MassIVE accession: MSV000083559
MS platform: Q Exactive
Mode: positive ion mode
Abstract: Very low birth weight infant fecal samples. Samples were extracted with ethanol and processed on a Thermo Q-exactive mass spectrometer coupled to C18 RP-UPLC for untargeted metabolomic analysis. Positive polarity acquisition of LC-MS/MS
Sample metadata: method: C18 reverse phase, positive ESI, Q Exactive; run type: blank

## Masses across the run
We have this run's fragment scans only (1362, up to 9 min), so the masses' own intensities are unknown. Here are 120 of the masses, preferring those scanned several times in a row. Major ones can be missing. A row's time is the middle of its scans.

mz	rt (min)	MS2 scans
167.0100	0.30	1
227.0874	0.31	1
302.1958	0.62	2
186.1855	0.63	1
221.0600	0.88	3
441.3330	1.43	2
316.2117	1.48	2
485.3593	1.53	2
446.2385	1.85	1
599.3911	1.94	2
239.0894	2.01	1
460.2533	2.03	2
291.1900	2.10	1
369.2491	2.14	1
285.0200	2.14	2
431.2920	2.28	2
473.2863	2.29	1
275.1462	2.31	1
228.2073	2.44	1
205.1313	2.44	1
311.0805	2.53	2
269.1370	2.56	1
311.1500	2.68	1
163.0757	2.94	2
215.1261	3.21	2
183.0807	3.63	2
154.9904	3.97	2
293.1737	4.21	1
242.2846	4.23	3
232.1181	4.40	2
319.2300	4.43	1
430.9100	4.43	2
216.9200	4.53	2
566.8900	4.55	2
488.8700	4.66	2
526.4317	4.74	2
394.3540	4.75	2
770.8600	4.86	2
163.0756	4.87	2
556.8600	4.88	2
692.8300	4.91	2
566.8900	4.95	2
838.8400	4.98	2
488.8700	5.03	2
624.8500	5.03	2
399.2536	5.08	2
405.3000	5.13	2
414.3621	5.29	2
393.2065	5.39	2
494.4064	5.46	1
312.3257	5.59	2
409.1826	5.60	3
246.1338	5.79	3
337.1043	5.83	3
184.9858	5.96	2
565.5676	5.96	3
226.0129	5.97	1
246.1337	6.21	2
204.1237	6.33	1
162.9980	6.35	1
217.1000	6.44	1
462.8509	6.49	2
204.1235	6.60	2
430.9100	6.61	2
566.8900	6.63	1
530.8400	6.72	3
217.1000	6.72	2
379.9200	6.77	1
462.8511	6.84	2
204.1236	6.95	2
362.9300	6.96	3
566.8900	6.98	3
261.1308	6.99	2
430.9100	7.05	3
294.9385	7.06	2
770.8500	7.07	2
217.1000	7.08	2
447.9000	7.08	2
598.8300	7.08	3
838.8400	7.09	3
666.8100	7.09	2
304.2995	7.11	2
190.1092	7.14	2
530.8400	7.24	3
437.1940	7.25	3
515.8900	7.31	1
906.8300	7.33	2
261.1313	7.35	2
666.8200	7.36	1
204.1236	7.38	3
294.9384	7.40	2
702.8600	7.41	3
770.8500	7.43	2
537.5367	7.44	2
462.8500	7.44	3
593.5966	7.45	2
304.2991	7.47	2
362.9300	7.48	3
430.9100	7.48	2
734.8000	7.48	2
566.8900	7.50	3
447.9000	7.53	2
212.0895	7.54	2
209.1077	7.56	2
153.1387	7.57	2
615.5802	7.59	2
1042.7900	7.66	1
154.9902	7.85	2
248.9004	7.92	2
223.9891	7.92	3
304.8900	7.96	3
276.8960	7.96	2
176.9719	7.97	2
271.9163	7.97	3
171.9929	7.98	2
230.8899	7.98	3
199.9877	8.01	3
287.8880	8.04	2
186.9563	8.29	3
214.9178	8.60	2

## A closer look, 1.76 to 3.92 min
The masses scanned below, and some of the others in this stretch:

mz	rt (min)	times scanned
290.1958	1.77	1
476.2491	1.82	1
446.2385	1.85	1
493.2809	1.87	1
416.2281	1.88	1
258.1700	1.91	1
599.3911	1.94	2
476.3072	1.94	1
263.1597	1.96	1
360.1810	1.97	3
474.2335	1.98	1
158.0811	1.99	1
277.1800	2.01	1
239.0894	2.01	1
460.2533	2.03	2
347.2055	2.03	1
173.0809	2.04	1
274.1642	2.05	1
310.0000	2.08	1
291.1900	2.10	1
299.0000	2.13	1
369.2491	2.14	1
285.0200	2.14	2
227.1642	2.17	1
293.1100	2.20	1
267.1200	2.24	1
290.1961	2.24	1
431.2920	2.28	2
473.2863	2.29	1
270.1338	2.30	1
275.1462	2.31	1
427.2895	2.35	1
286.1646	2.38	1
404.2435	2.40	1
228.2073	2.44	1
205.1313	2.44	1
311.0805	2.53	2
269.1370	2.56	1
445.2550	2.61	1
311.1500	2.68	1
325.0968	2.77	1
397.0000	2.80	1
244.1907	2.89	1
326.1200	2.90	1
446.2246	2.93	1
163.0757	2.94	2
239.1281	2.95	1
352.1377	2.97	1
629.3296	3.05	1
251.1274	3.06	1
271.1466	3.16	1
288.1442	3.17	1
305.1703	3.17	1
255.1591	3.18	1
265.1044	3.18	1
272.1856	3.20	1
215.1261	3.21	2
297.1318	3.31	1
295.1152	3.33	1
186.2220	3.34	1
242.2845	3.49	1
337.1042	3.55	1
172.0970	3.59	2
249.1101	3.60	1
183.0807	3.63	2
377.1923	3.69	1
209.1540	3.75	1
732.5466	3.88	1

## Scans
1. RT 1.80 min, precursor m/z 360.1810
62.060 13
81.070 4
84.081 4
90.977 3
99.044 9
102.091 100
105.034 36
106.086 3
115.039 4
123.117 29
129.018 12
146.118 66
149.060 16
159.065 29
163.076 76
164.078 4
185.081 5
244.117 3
Best ion formula, uncertain: C20H26NO5+. Class: Benzene and substituted derivatives.
Fragment ions: 81.070: C6H9+ | 99.044: C5H7O2+ | 105.034: C7H5O+ | 115.039: C5H7O3+ | 123.117: C9H15+ | 129.018: C5H5O4+ | 149.060: C9H9O2+ | 159.065: C7H11O4+ | 163.076: C10H11O2+ loss of C10H15NO3 | 185.081: C9H13O4+ loss of C11H13NO

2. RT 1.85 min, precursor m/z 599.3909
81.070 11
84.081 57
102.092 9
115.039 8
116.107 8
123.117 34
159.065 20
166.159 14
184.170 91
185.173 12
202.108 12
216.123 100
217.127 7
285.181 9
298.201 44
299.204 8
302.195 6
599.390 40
Best ion formula, uncertain: C31H55N2O9+.
Fragment ions: 81.070: C6H9+ | 84.081: C5H10N+ | 102.092: C5H12NO+ | 115.039: C5H7O3+ | 116.107: C6H14NO+ | 123.117: C9H15+ | 159.065: C7H11O4+ | 166.159: C11H20N+ | 184.170: C11H22NO+ | 202.108: C9H16NO4+ | 216.123: C10H18NO4+ | 285.181: C14H25N2O4+ | 298.201: C16H28NO4+ | 302.195: C15H28NO5+ | 599.390: C31H55N2O9+ precursor

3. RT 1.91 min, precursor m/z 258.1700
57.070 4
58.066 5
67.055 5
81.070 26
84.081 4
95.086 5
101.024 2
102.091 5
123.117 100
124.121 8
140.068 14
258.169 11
C13H24NO4+; most likely C13H20O4 as [M+NH4]+. No structure assigned.
Fragment ions: 57.070: C4H9+ | 67.055: C5H7+ loss of C8H17NO4 | 81.070: C6H9+ loss of C7H15NO4 | 95.086: C7H11+ loss of C6H13NO4 | 123.117: C9H15+ loss of C4H9NO4 | 258.169: C13H24NO4+ precursor

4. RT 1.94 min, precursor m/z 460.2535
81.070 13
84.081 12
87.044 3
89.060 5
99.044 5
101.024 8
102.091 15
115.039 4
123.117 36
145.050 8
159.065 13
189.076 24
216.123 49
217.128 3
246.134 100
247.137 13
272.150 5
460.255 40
C22H38NO9+; most likely C22H37NO9 as [M+H]+. No structure assigned.
Fragment ions: 81.070: C6H9+ | 84.081: C5H10N+ | 89.060: C4H9O2+ | 99.044: C5H7O2+ | 101.024: C4H5O3+ | 102.091: C5H12NO+ | 115.039: C5H7O3+ | 123.117: C9H15+ | 145.050: C6H9O4+ | 159.065: C7H11O4+ | 189.076: C8H13O5+ | 216.123: C10H18NO4+ | 246.134: C11H20NO5+ | 272.150: C13H22NO5+ loss of C9H16O4 | 460.255: C22H38NO9+ precursor
Ranked candidates for C22H37NO9 [M+H]+: COC(=O)CCC(=O)OC1CC(C)(C)N(CCOC(=O)CCC(=O)OCCO)C(C)(C)C1 (in silico): 0.20 | not listed: 0.80

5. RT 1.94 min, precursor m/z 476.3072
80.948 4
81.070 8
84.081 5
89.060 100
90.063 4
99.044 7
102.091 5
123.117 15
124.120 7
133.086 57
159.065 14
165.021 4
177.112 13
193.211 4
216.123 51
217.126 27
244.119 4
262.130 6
Best ion formula, uncertain: C20H46NO11+. Class: Organooxygen compounds.
Fragment ions: 81.070: C6H9+ | 89.060: C4H9O2+ | 99.044: C5H7O2+ | 123.117: C9H15+ | 133.086: C6H13O3+ | 159.065: C7H11O4+ | 177.112: C8H17O4+ | 216.123: C10H18NO4+ | 244.119: C11H18NO5+

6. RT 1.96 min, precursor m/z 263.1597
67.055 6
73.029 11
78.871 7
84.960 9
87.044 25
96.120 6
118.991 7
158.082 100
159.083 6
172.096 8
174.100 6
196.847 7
Best ion formula, uncertain: C11H23N2O5+. This ion alone may not settle the call.
Fragment ions: 67.055: C5H7+ loss of C6H16N2O5 | 73.029: C3H5O2+ loss of C8H18N2O3 | 87.044: C4H7O2+ loss of C7H16N2O3 | 158.082: C7H12NO3+ loss of C4H11NO2 | 172.096: C8H14NO3+ loss of C3H9NO2

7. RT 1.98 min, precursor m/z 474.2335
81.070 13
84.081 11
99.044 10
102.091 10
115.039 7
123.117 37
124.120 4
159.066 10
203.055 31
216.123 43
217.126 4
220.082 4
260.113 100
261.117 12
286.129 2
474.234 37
Best ion formula, uncertain: C22H36NO10+.
Fragment ions: 81.070: C6H9+ | 84.081: C5H10N+ | 99.044: C5H7O2+ | 102.091: C5H12NO+ | 115.039: C5H7O3+ | 123.117: C9H15+ | 159.066: C7H11O4+ | 203.055: C8H11O6+ | 216.123: C10H18NO4+ | 220.082: C8H14NO6+ | 260.113: C11H18NO6+ | 474.234: C22H36NO10+ precursor

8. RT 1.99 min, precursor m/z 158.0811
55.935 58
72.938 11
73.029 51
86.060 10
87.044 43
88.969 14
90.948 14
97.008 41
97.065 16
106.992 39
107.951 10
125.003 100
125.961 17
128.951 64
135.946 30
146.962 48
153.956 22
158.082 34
Best ion formula, uncertain: C7H12NO3+. Some main peaks are unassigned, so the spectrum may be mixed.

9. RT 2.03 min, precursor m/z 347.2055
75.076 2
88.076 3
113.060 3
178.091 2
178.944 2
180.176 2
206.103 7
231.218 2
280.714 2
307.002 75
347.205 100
Ion formula C15H32NaO7+; adduct and structure open. This ion alone may not settle the call.

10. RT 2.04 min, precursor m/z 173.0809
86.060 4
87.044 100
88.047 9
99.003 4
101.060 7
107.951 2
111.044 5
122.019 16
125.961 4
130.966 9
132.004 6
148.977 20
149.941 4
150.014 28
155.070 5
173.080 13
Ion formula C8H13O4+; adduct and structure open. This scan alone may not settle the call.
Fragment ions: 87.044: C4H7O2+ loss of C4H6O2 | 101.060: C5H9O2+ loss of C3H4O2 | 111.044: C6H7O2+ loss of C2H6O2 | 155.070: C8H11O3+ loss of H2O | 173.080: C8H13O4+ precursor

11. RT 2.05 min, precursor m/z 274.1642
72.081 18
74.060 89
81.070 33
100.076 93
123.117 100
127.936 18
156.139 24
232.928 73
[M+H]+ of C13H23NO5; a weak lead is CC1(C)CC(OC(=O)CCC(=O)O)CC(C)(C)N1O or something close to it.
Fragment ions: 72.081: C4H10N+ | 74.060: C3H8NO+ | 81.070: C6H9+ loss of C7H15NO5 | 100.076: C5H10NO+ loss of C8H14O4 | 123.117: C9H15+ loss of C4H9NO5 | 156.139: C9H18NO+ loss of C4H6O4
Ranked candidates for C13H23NO5 [M+H]+: CC1(C)CC(OC(=O)CCC(=O)O)CC(C)(C)N1O: 0.36 | CC(C(=O)O)C(=O)OC1CC(C)(C)N(O)C(C)(C)C1: 0.05 | CC1(C)CCC(OC(=O)CCC(=O)O)C(C)(C)N1O: 0.03 | CC1(C)CC(O)CC(C)(C)N1OC(=O)CCC(=O)O: 0.03 | not listed: 0.53

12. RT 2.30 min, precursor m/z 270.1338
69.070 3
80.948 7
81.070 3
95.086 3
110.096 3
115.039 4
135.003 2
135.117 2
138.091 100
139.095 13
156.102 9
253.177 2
Best ion formula, uncertain: C13H20NO5+.
Fragment ions: 138.091: C8H12NO+ loss of C5H8O4 | 156.102: C8H14NO2+ loss of C5H6O3

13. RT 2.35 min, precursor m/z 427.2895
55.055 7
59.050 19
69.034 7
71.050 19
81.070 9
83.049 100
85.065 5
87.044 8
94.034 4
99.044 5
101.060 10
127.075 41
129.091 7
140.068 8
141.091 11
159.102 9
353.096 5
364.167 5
C20H43O9+; most likely C20H42O9 as [M+H]+. No structure assigned.
Fragment ions: 55.055: C4H7+ | 59.050: C3H7O+ | 69.034: C4H5O+ | 71.050: C4H7O+ | 81.070: C6H9+ | 83.049: C5H7O+ | 85.065: C5H9O+ | 87.044: C4H7O2+ | 99.044: C5H7O2+ | 101.060: C5H9O2+ | 127.075: C7H11O2+ | 129.091: C7H13O2+ | 141.091: C8H13O2+ | 159.102: C8H15O3+
Ranked candidates for C20H42O9 [M+H]+: CC(O)COCC(COCC(C)O)(COCC(C)O)COCC(C)OCC(C)O: 0.44 | CC(O)COCC(CO)(COCC(C)OCC(C)O)COCC(C)OCC(C)O: 0.18 | not listed: 0.38

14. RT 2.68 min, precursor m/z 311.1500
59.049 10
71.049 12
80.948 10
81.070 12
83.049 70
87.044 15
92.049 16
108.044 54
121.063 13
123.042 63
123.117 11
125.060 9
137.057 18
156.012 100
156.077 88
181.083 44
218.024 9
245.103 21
The ion at 156.077 would be the monomer if this is a proton-bound dimer. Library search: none. No confident formula. Fragments with one fitting formula: 123.117 C9H15+, 92.049 C6H6N+, 87.044 C4H7O2+, 81.070 C6H9+, 59.049 C3H7O+.

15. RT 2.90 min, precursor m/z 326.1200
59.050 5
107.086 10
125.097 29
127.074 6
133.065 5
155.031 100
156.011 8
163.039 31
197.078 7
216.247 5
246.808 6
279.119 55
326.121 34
C13H21NNaO7+; most likely C13H21NO7 as [M+Na]+. No structure assigned.
Fragment ions: 59.050: C3H7O+ | 107.086: C8H11+ | 125.097: C8H13O+ | 127.074: C5H12NaO2+ loss of C8H9NO5 | 133.065: C9H9O+ | 155.031: C5H8NaO4+ loss of C8H13NO3 | 163.039: C9H7O3+ | 197.078: C8H14NaO4+ loss of C5H7NO3 | 326.121: C13H21NNaO7+ precursor

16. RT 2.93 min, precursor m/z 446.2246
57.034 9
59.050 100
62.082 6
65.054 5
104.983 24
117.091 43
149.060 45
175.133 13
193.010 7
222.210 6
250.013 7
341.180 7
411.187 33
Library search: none. No confident formula. Losses from the precursor: H2O + NH3 to 411.187. Fragments with one fitting formula: 59.050 C3H7O+, 57.034 C3H5O+.

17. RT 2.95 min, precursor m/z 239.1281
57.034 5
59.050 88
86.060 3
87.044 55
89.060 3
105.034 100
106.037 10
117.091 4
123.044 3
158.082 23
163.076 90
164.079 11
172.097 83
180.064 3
C13H19O4+; most likely C13H18O4 as [M+H]+. No structure assigned. Class: Benzene and substituted derivatives.
Fragment ions: 57.034: C3H5O+ loss of C10H14O3 | 59.050: C3H7O+ loss of C10H12O3 | 87.044: C4H7O2+ loss of C9H12O2 | 105.034: C7H5O+ loss of C6H14O3 | 163.076: C10H11O2+ loss of C3H8O2

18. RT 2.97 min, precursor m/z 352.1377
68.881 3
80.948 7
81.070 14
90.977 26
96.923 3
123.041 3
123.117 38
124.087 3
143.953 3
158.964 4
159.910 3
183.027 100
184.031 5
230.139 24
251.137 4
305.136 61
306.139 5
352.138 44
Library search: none. Ranked ion formulas (unconfirmed): C15H23NNaO7+ 0.13. Fragments with one fitting formula: 123.117 C9H15+, 81.070 C6H9+.

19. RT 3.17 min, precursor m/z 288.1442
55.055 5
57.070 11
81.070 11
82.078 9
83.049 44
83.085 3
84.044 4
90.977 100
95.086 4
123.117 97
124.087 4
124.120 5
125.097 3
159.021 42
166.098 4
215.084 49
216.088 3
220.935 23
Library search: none. No confident formula. Fragments with one fitting formula: 123.117 C9H15+, 81.070 C6H9+, 57.070 C4H9+.

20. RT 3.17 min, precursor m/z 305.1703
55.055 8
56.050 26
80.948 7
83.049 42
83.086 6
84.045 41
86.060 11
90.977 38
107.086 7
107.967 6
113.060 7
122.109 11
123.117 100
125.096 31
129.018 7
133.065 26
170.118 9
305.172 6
Best ion formula, uncertain: C16H26NaO4+. This ion alone may not settle the call.
Fragment ions: 55.055: C4H7+ | 83.049: C5H7O+ | 83.086: C6H11+ | 107.086: C8H11+ loss of C8H15NaO4 | 113.060: C6H9O2+ loss of C10H17NaO2 | 123.117: C9H15+ loss of C7H11NaO4 | 125.096: C8H13O+ loss of C8H13NaO3 | 129.018: C5H5O4+ loss of C11H21Na | 133.065: C9H9O+ | 305.172: C16H26NaO4+ precursor

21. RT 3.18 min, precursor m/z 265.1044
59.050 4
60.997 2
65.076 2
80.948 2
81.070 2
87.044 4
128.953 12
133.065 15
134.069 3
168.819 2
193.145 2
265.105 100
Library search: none. No confident formula. Fragments with one fitting formula: 87.044 C4H7O2+, 81.070 C6H9+, 59.050 C3H7O+.

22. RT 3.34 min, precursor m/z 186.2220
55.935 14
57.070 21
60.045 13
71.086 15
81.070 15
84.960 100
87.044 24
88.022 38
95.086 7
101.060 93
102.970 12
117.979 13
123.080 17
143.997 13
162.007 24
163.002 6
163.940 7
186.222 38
Best ion formula, uncertain: C12H28N+. Some main peaks are unassigned, so the spectrum may be mixed.

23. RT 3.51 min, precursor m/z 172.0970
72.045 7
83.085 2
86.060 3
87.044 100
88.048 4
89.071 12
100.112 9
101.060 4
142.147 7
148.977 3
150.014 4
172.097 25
Ion formula C8H14NO3+; adduct and structure open.
Fragment ions: 72.045: C3H6NO+ loss of C5H8O2 | 87.044: C4H7O2+ loss of C4H7NO | 100.112: C6H14N+ loss of C2O3 | 172.097: C8H14NO3+ precursor

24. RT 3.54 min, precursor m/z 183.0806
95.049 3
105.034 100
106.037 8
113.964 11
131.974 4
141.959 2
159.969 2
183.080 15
C13H10O, seen as [M+H]+; assigned to Benzophenone, O=C(c1ccccc1)c1ccccc1. Class: Benzene and substituted derivatives.
Fragment ions: 105.034: C7H5O+ benzoyl | 183.080: C13H11O+ precursor
Ranked candidates for C13H10O [M+H]+: Benzophenone, O=C(c1ccccc1)c1ccccc1: 0.94 | not listed: 0.06

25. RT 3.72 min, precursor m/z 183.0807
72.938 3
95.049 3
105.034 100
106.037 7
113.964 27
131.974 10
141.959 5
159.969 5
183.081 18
C13H10O, seen as [M+H]+; assigned to Benzophenone, O=C(c1ccccc1)c1ccccc1.
Fragment ions: 105.034: C7H5O+ benzoyl | 183.081: C13H11O+ precursor
Ranked candidates for C13H10O [M+H]+: Benzophenone, O=C(c1ccccc1)c1ccccc1: 0.95 | not listed: 0.05

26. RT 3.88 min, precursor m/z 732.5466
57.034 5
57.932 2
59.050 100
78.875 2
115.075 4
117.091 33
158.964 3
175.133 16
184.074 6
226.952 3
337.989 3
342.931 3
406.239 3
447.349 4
C36H74O13, seen as [M+NH4]+; assigned to PPG (12), CC(O)COC(C)COC(C)COC(C)COC(C)COC(C)COC(C)COC(C)COC(C)COC(C)COC(C)COC(C)CO. Class: Organooxygen compounds.
Fragment ions: 57.034: C3H5O+ | 59.050: C3H7O+ | 115.075: C6H11O2+ | 117.091: C6H13O2+ | 175.133: C9H19O3+
Ranked candidates for C36H74O13 [M+NH4]+: PPG (12), CC(O)COC(C)COC(C)COC(C)COC(C)COC(C)COC(C)COC(C)COC(C)COC(C)COC(C)COC(C)CO: 0.94 | not listed: 0.06

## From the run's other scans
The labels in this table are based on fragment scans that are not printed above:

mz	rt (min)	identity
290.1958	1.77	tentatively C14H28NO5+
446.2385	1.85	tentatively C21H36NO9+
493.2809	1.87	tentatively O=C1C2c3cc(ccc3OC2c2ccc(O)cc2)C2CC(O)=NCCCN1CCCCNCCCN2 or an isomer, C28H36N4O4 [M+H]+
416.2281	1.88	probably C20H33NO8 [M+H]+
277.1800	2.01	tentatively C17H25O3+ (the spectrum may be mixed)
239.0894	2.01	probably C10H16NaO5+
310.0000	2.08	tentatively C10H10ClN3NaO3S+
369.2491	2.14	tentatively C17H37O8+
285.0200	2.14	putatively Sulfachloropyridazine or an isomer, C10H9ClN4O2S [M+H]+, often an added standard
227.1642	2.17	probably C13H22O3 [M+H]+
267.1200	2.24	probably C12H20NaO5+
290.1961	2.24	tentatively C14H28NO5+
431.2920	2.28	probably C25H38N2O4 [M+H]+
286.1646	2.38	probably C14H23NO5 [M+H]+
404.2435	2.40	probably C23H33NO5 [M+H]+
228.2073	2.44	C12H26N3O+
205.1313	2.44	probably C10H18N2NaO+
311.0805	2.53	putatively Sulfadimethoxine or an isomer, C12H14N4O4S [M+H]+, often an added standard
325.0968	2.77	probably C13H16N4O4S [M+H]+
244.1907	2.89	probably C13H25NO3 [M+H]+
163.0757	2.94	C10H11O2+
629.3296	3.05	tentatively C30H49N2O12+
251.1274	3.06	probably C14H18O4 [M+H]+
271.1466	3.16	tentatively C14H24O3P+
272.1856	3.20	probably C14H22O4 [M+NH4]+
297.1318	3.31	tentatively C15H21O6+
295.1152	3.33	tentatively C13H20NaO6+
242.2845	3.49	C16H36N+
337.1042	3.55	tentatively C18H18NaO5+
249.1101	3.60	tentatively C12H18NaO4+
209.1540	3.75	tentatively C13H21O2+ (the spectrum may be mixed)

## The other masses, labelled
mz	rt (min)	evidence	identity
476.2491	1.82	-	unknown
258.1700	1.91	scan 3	probably C13H20O4 [M+NH4]+
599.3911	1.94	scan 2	tentatively C31H55N2O9+
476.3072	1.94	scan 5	tentatively C20H46NO11+, in a PEG-type series, so probably a contaminant
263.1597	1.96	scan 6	tentatively C11H23N2O5+
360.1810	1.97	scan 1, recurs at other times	tentatively C20H26NO5+ (perhaps background, or a peak's tail)
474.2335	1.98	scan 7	tentatively C22H36NO10+
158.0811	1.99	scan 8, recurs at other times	tentatively C7H12NO3+ (the spectrum may be mixed) (perhaps background, or a peak's tail)
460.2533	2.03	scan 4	probably C22H37NO9 [M+H]+
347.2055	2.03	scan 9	probably C15H32NaO7+
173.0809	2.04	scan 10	probably C8H13O4+
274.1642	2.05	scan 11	tentatively CC1(C)CC(OC(=O)CCC(=O)O)CC(C)(C)N1O or an isomer, C13H23NO5 [M+H]+
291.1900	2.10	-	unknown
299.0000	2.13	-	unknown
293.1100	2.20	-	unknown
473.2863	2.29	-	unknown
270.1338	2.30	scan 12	tentatively C13H20NO5+
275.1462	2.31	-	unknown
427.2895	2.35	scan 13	probably C20H42O9 [M+H]+
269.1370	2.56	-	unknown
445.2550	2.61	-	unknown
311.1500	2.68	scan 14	unknown
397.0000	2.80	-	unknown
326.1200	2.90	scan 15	probably C13H21NO7 [M+Na]+
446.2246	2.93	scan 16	unknown
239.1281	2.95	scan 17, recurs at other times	probably C13H18O4 [M+H]+ (perhaps background, or a peak's tail)
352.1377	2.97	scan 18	unknown
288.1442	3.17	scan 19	unknown
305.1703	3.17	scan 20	tentatively C16H26NaO4+
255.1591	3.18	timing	probably [M+H]+ of the molecule that gives 272.1856 (C14H22O4)
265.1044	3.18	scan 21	unknown
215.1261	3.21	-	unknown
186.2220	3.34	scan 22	tentatively C12H28N+ (the spectrum may be mixed)
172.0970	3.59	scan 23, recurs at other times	C8H14NO3+ (perhaps background, or a peak's tail)
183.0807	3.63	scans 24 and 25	Benzophenone, C13H10O [M+H]+, usually a lab contaminant
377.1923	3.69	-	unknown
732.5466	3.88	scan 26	PPG (12), C36H74O13 [M+NH4]+, usually a lab contaminant

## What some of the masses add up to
- At 3.20 min, 2 masses probably come from one molecule, C14H22O4: 272.1856 [M+NH4]+ and 255.1591 [M+H]+.